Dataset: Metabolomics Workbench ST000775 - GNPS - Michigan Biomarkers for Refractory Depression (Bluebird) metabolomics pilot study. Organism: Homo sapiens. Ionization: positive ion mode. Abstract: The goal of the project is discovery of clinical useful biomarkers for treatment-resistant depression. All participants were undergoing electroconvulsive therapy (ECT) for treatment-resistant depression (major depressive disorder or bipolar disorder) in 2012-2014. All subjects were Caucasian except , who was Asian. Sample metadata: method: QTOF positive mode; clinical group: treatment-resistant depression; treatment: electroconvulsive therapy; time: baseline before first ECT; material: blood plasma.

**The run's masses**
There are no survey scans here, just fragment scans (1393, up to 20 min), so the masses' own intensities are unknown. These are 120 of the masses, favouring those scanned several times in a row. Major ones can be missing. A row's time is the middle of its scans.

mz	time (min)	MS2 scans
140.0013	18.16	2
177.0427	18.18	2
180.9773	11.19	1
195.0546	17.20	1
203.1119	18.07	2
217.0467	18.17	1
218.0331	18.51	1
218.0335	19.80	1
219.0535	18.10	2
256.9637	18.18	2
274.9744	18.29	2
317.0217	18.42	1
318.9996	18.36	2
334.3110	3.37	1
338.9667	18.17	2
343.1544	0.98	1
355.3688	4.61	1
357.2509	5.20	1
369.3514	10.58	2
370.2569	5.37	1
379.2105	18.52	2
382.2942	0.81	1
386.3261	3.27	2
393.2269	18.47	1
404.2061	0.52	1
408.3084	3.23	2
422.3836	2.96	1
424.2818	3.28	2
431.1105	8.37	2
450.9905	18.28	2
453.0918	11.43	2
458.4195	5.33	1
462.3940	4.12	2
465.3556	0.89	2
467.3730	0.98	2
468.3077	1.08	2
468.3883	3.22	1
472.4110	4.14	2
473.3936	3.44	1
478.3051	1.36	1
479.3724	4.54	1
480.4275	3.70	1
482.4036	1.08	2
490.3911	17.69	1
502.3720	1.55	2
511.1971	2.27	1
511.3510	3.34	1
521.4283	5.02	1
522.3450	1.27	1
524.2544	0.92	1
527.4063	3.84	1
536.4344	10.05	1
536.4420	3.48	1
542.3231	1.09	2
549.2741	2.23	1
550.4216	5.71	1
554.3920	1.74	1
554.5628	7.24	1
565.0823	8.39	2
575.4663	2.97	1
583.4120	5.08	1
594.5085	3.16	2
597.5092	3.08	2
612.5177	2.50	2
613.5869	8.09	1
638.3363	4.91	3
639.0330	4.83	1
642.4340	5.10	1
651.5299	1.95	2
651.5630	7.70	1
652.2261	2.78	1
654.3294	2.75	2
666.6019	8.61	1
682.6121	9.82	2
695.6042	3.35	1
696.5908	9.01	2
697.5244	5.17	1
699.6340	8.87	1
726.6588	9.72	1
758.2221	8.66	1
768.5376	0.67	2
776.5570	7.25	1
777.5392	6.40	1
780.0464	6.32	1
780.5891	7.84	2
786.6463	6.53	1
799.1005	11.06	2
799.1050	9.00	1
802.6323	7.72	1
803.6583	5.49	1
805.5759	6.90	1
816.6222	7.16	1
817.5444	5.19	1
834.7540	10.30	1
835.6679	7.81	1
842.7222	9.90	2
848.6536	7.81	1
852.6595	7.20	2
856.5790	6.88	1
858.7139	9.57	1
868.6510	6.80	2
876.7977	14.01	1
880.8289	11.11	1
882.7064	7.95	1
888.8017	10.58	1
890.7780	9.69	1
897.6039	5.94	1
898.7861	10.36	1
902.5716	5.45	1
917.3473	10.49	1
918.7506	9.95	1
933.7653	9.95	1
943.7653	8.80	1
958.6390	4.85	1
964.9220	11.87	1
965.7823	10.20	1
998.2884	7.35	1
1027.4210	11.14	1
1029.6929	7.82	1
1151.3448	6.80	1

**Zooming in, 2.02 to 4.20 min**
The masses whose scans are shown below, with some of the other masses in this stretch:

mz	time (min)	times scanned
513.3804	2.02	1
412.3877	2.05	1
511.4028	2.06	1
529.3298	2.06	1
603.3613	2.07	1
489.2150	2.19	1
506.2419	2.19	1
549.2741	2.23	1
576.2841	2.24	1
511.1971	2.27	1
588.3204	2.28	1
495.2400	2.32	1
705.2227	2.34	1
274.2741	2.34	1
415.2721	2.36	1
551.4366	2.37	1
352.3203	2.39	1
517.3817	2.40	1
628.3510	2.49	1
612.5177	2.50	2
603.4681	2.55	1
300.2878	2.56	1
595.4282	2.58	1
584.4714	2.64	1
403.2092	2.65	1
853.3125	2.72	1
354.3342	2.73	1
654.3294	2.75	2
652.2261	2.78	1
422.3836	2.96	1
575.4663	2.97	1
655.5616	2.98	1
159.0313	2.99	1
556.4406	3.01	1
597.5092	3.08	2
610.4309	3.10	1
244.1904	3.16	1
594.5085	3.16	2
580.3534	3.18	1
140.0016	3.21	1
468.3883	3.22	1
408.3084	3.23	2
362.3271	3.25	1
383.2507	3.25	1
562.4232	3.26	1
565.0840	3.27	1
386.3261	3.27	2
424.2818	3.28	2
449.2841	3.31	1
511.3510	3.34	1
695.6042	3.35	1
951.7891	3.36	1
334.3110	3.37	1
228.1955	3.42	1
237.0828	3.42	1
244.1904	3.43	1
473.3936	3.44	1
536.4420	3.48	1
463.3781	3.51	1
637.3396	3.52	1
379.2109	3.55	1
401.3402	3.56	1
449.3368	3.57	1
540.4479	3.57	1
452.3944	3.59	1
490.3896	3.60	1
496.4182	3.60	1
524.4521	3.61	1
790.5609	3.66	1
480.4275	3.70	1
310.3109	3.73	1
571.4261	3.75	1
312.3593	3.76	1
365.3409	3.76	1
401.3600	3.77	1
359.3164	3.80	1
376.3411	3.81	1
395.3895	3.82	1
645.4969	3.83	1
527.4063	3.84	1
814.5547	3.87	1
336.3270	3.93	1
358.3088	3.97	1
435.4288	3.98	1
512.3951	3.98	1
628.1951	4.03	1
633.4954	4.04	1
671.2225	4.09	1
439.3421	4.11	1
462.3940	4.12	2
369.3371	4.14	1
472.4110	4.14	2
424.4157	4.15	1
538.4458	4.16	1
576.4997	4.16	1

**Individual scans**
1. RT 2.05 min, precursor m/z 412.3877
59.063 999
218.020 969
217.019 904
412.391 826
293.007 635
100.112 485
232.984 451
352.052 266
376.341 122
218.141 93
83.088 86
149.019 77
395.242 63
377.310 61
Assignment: Small ions: 100.112 C6H14N+. Formula: undetermined. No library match.

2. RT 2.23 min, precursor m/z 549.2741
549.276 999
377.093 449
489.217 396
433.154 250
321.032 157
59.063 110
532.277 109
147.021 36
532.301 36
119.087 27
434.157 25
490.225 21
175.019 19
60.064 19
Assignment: Ion formula probably C35H37N2O4+.
Fragment ions: 119.087 C9H11+; 377.093 C24H13N2O3+; 433.154 C28H21N2O3+; 489.217 C32H29N2O3+ loss of C3H8O; 532.277 C35H36N2O3+•; 549.276 precursor
Candidates for C35H36N2O4 [M+H]+, with the chance of each: CCCCN(CCC(C)O)c1ccc2c(c1)Oc1cc(C)c(Nc3ccccc3)cc1C21OC(=O)c2ccccc21 (in silico): 0.13; none of these: 0.87

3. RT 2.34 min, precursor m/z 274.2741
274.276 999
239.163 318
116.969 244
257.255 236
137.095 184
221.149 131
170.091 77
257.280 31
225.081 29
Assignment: Ion formula probably C16H36NO2+.

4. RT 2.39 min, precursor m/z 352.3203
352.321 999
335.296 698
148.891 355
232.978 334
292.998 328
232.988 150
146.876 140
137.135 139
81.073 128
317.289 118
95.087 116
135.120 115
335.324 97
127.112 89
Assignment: Ion formula C22H42NO2+; adduct and structure open.

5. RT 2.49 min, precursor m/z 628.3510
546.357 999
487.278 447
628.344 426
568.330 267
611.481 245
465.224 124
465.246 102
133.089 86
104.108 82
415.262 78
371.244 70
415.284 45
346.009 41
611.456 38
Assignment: Neutral losses: C2H4O2 to 568.330. Small ions: 104.108 C5H14NO+. Formula: undetermined. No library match.

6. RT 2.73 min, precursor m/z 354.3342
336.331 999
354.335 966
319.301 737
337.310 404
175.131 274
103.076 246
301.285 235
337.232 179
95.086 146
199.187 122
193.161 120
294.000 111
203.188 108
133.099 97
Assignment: Ion formula probably C22H44NO2+.

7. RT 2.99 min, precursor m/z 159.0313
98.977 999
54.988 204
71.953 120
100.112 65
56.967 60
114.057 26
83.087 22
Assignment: Likely inorganic or metal-containing ion.

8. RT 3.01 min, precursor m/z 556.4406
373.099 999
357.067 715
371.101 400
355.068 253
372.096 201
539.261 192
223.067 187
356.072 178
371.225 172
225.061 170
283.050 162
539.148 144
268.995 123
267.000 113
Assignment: Likely formula C28H58O9 ([M+NH4]+, ion C28H62NO9+). Much of the strong signal is not assigned to this ion.

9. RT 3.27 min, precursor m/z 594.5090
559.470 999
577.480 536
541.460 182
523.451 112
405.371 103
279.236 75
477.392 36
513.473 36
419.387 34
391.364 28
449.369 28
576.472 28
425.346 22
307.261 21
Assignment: Likely formula C36H64O5 ([M+NH4]+, ion C36H68NO5+).
Fragment ions: 405.371 C27H49O2+; 523.451 C36H59O2+; 541.460 C36H61O3+ loss of 2 H2O + NH3; 559.470 C36H63O4+ loss of H2O + NH3; 577.480 C36H65O5+ loss of NH3

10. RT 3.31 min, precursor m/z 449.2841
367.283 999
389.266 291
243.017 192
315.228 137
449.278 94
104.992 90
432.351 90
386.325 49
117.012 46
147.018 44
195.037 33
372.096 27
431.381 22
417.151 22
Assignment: Neutral losses: C2H4O2 to 389.266. Ranked ion formulas (unconfirmed): C21H41N2O8+ 0.10. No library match.

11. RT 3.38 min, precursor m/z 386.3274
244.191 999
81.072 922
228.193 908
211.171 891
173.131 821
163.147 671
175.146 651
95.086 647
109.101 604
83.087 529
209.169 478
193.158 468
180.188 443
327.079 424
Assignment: Small ions: 95.086 C7H11+. Formula: undetermined. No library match.

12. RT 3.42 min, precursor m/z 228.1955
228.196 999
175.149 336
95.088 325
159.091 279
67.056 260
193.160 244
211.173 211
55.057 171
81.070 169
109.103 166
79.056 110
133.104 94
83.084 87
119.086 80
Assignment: Ion formula C13H26NO2+; adduct and structure open. This scan alone may not settle the call.

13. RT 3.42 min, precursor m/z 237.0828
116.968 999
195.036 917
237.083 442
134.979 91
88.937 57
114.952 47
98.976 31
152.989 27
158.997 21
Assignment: Likely inorganic or metal-containing ion.

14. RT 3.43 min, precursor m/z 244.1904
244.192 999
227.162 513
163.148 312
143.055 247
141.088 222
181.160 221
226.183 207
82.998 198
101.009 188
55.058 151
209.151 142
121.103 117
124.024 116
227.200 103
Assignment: Ion formula C13H26NO3+; adduct and structure open. This scan alone may not settle the call.

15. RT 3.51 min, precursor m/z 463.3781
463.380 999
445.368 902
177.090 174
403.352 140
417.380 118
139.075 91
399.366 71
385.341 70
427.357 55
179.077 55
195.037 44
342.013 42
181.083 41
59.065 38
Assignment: Ion formula probably C29H51O4+. This scan alone may not settle the call.
Fragment ions: 139.075 C8H11O2+; 427.357 C29H47O2+ loss of 2 H2O; 445.368 C29H49O3+ loss of H2O; 463.380 precursor
Candidates for C29H50O4 [M+H]+, with the chance of each: Alpha-Tocospiro A, CC(=O)C1(O)C(C)=C(C)C(=O)C12CCC(C)(CCCC(C)CCCC(C)CCCC(C)C)O2: 0.09; 6-henicosyl-2,4-dihydroxy-3-methylbenzoic acid, CCCCCCCCCCCCCCCCCCCCCc1cc(O)c(C)c(O)c1C(=O)O: 0.04; CC1=C(CCC(C)(O)CCCC(C)CCCC(C)CCCC(C)C)C(=O)C2(C)OC2(C)C1=O: 0.04; CC(=O)C12OC(C)(CCCC(C)CCCC(C)CCCC(C)C)CCC1(O)C(=O)C(C)=C2C: 0.03; CC1=C(C)C(=O)C2(CCC(C)(O)CCCC(C)CCCC(C)CCCC(C)C)OC2(C)C1=O: 0.03; none of these: 0.77

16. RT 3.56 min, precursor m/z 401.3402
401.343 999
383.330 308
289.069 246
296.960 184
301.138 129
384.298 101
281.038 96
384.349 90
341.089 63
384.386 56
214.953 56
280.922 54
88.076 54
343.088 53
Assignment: Ion formula C27H45O2+; adduct and structure open.

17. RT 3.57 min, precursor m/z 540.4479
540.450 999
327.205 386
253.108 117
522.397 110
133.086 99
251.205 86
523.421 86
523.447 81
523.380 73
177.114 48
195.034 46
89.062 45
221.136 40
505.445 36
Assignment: Neutral losses: NH3 to 523.421. Formula: undetermined. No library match.

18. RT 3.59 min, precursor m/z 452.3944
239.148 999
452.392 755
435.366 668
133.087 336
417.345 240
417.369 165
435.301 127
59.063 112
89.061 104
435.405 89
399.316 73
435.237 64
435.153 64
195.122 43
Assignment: Small ions: 133.087 C6H13O3+, 89.061 C4H9O2+. Possible markers: 133.087 (polyethylene glycol unit). Formula: undetermined. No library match.

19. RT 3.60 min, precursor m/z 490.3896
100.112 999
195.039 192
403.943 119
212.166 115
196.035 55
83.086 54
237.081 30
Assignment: Small ions: 100.112 C6H14N+, 83.086 C6H11+. Ranked ion formulas (unconfirmed): C30H52NO4+ 0.46. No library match.

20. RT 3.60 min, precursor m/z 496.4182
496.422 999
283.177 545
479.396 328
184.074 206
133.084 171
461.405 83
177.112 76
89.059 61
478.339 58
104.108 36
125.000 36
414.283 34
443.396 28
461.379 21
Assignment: Neutral losses: NH3 to 479.396. Small ions: 104.108 C5H14NO+, 89.059 C4H9O2+. Formula: undetermined. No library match.

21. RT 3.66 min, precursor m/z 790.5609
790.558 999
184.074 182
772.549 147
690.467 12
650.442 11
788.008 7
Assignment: Ion formula probably C42H81NO10P+. Likely class: Glycerophospholipids.
Fragment ions: 184.074 C5H15NO4P+; 650.442 C33H65NO9P+; 690.467 C36H69NO9P+; 772.549 C42H79NO9P+ loss of H2O; 790.558 precursor

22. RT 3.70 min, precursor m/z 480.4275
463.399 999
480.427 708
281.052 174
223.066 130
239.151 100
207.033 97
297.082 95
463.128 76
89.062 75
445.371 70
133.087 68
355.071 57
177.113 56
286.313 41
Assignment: Formula: undetermined. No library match.

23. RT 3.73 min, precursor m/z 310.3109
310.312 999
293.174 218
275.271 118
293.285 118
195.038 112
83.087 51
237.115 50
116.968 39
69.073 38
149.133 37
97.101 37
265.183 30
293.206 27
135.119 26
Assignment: Ion formula probably C20H40NO+. This scan alone may not settle the call.

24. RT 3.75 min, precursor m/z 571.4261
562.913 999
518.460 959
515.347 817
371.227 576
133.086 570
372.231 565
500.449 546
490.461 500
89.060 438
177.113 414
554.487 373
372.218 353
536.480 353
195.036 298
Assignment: Small ions: 89.060 C4H9O2+. Possible markers: 89.060 (polyethylene glycol unit). Formula: undetermined. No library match.

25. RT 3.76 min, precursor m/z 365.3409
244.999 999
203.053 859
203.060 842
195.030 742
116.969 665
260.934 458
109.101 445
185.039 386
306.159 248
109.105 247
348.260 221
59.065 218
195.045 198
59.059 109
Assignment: Ion formula probably C24H45O2+. This scan alone may not settle the call.

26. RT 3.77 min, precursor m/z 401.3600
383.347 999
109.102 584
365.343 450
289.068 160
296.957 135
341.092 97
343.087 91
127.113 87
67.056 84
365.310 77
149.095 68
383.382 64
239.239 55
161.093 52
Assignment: Ion formula probably C24H49O4+. This scan alone may not settle the call.

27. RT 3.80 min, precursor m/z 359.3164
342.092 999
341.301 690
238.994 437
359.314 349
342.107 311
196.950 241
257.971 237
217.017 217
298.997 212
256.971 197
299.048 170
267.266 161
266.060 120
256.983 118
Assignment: Ion formula C21H43O4+; adduct and structure open. This scan alone may not settle the call. Much of the strong signal is not assigned to this ion.

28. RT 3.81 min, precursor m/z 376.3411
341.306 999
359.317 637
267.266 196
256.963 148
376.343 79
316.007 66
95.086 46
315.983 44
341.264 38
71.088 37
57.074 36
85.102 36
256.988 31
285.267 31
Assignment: Ion formula probably C21H46NO4+. Another ion of the same compound would help confirm this.
Fragment ions: 95.086 C7H11+; 341.306 C21H41O3+ loss of H2O + NH3; 359.317 C21H43O4+ loss of NH3; 376.343 precursor

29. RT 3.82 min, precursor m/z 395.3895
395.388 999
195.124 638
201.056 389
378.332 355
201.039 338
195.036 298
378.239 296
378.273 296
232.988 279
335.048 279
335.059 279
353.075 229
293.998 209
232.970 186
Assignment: Formula: undetermined. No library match.

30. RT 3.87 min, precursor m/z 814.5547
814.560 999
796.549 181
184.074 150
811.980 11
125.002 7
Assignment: Likely the lipid PC 36:4;O2 (C44H80NO10P, [M+H]+).
Fragment ions: 184.074 C5H15NO4P+; 796.549 C44H79NO9P+ loss of H2O; 814.560 precursor

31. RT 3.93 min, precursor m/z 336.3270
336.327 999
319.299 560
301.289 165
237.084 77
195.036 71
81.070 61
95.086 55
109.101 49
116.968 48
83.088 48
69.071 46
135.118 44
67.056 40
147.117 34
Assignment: Ion formula probably C22H42NO+.
Fragment ions: 69.071 C5H9+; 81.070 C6H9+; 95.086 C7H11+; 109.101 C8H13+; 135.118 C10H15+; 147.117 C11H15+; 301.289 C22H37+ loss of H2O + NH3; 319.299 C22H39O+ loss of NH3; 336.327 precursor

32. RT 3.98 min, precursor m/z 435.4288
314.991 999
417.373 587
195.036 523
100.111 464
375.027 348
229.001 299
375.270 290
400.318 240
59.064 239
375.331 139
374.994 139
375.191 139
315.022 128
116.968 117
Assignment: Ion formula probably C28H55N2O+. This scan alone may not settle the call. Much of the strong signal is not assigned to this ion.

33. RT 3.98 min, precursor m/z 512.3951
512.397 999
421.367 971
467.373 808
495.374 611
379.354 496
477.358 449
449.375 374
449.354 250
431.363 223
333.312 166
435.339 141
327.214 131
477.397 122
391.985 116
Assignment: Ion formula probably C29H54NO6+. This scan alone may not settle the call.
Fragment ions: 421.367 C27H49O3+ loss of C2H5NO3; 467.373 C28H51O5+ loss of CH3NO; 477.358 C29H49O5+ loss of H2O + NH3; 512.397 precursor

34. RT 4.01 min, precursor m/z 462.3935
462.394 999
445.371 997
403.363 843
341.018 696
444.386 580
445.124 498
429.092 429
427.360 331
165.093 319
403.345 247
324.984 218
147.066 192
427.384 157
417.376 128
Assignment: Neutral losses: H2O to 444.386, H2O + NH3 to 427.360. Formula: undetermined. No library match.

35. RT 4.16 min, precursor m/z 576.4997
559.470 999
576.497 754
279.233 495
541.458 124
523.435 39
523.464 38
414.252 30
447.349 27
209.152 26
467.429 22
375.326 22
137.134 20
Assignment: Likely formula C36H62O4 ([M+NH4]+, ion C36H66NO4+).
Fragment ions: 279.233 C18H31O2+; 559.470 C36H63O4+ loss of NH3; 576.497 precursor

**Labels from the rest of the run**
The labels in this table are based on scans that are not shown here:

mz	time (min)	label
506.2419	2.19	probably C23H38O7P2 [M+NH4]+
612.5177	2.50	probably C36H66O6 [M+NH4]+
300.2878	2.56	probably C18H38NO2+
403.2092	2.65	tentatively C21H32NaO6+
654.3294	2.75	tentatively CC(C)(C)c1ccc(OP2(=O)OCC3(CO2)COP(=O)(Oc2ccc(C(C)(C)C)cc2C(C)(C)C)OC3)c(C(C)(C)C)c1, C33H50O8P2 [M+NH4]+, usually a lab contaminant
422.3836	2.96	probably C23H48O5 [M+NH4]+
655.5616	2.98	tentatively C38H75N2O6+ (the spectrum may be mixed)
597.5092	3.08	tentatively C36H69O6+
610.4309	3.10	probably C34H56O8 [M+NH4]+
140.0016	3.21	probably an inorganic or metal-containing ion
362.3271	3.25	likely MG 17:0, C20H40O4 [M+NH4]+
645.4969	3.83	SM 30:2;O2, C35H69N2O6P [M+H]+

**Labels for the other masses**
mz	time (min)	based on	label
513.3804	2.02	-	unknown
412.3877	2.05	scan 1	unknown
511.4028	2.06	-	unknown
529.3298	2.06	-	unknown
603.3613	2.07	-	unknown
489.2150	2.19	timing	probably [M+H]+ of the molecule that gives 506.2419 (C23H38O7P2)
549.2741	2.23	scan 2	tentatively C35H37N2O4+
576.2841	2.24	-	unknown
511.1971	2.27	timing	probably [M+Na]+ of the molecule that gives 506.2419 (C23H38O7P2)
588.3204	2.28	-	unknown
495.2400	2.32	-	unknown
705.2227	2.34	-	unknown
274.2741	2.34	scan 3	tentatively C16H36NO2+
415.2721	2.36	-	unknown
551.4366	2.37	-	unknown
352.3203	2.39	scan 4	probably C22H42NO2+
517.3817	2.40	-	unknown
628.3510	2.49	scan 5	unknown
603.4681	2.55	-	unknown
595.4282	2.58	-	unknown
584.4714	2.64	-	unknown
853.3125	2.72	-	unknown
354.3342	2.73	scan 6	tentatively C22H44NO2+
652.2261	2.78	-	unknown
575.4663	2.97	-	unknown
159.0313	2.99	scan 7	probably an inorganic or metal-containing ion
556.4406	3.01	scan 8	probably C28H58O9 [M+NH4]+ (the spectrum may be mixed)
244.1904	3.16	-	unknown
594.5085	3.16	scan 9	probably C36H64O5 [M+NH4]+
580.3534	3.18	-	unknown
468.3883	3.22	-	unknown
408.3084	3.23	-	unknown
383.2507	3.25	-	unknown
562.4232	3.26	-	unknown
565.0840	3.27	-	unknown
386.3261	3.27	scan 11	unknown
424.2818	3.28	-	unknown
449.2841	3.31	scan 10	unknown
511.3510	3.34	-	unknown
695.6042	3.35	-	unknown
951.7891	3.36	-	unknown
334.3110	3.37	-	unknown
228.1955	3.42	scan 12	probably C13H26NO2+
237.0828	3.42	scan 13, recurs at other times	probably an inorganic or metal-containing ion (perhaps background, or a peak's tail)
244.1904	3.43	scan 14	probably C13H26NO3+
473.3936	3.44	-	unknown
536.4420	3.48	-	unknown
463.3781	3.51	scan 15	tentatively C29H51O4+
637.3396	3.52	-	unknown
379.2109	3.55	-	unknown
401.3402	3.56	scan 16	probably C27H45O2+
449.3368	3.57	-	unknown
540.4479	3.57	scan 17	unknown
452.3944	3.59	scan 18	unknown
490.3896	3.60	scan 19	unknown
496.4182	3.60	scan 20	unknown
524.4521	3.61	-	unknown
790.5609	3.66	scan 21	tentatively C42H81NO10P+
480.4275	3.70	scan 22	unknown
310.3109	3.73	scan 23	tentatively C20H40NO+
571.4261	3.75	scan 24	unknown
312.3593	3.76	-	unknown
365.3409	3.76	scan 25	tentatively C24H45O2+
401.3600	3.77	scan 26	tentatively C24H49O4+
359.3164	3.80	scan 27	probably C21H43O4+ (the spectrum may be mixed)
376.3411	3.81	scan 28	tentatively C21H46NO4+
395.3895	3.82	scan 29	unknown
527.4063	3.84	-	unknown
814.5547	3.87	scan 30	likely PC 36:4;O2, C44H80NO10P [M+H]+
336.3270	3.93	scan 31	tentatively C22H42NO+
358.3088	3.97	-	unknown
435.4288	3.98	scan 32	tentatively C28H55N2O+ (the spectrum may be mixed)
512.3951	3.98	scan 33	tentatively C29H54NO6+
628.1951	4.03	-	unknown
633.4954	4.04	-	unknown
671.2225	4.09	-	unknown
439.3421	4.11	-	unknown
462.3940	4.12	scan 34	unknown
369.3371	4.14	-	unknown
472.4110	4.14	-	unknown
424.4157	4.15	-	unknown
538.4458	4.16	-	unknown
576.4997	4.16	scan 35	probably C36H62O4 [M+NH4]+

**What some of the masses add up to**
- At 2.19 min, 3 masses probably come from one molecule, C23H38O7P2: 506.2419 [M+NH4]+, 489.2150 [M+H]+ and 511.1971 [M+Na]+.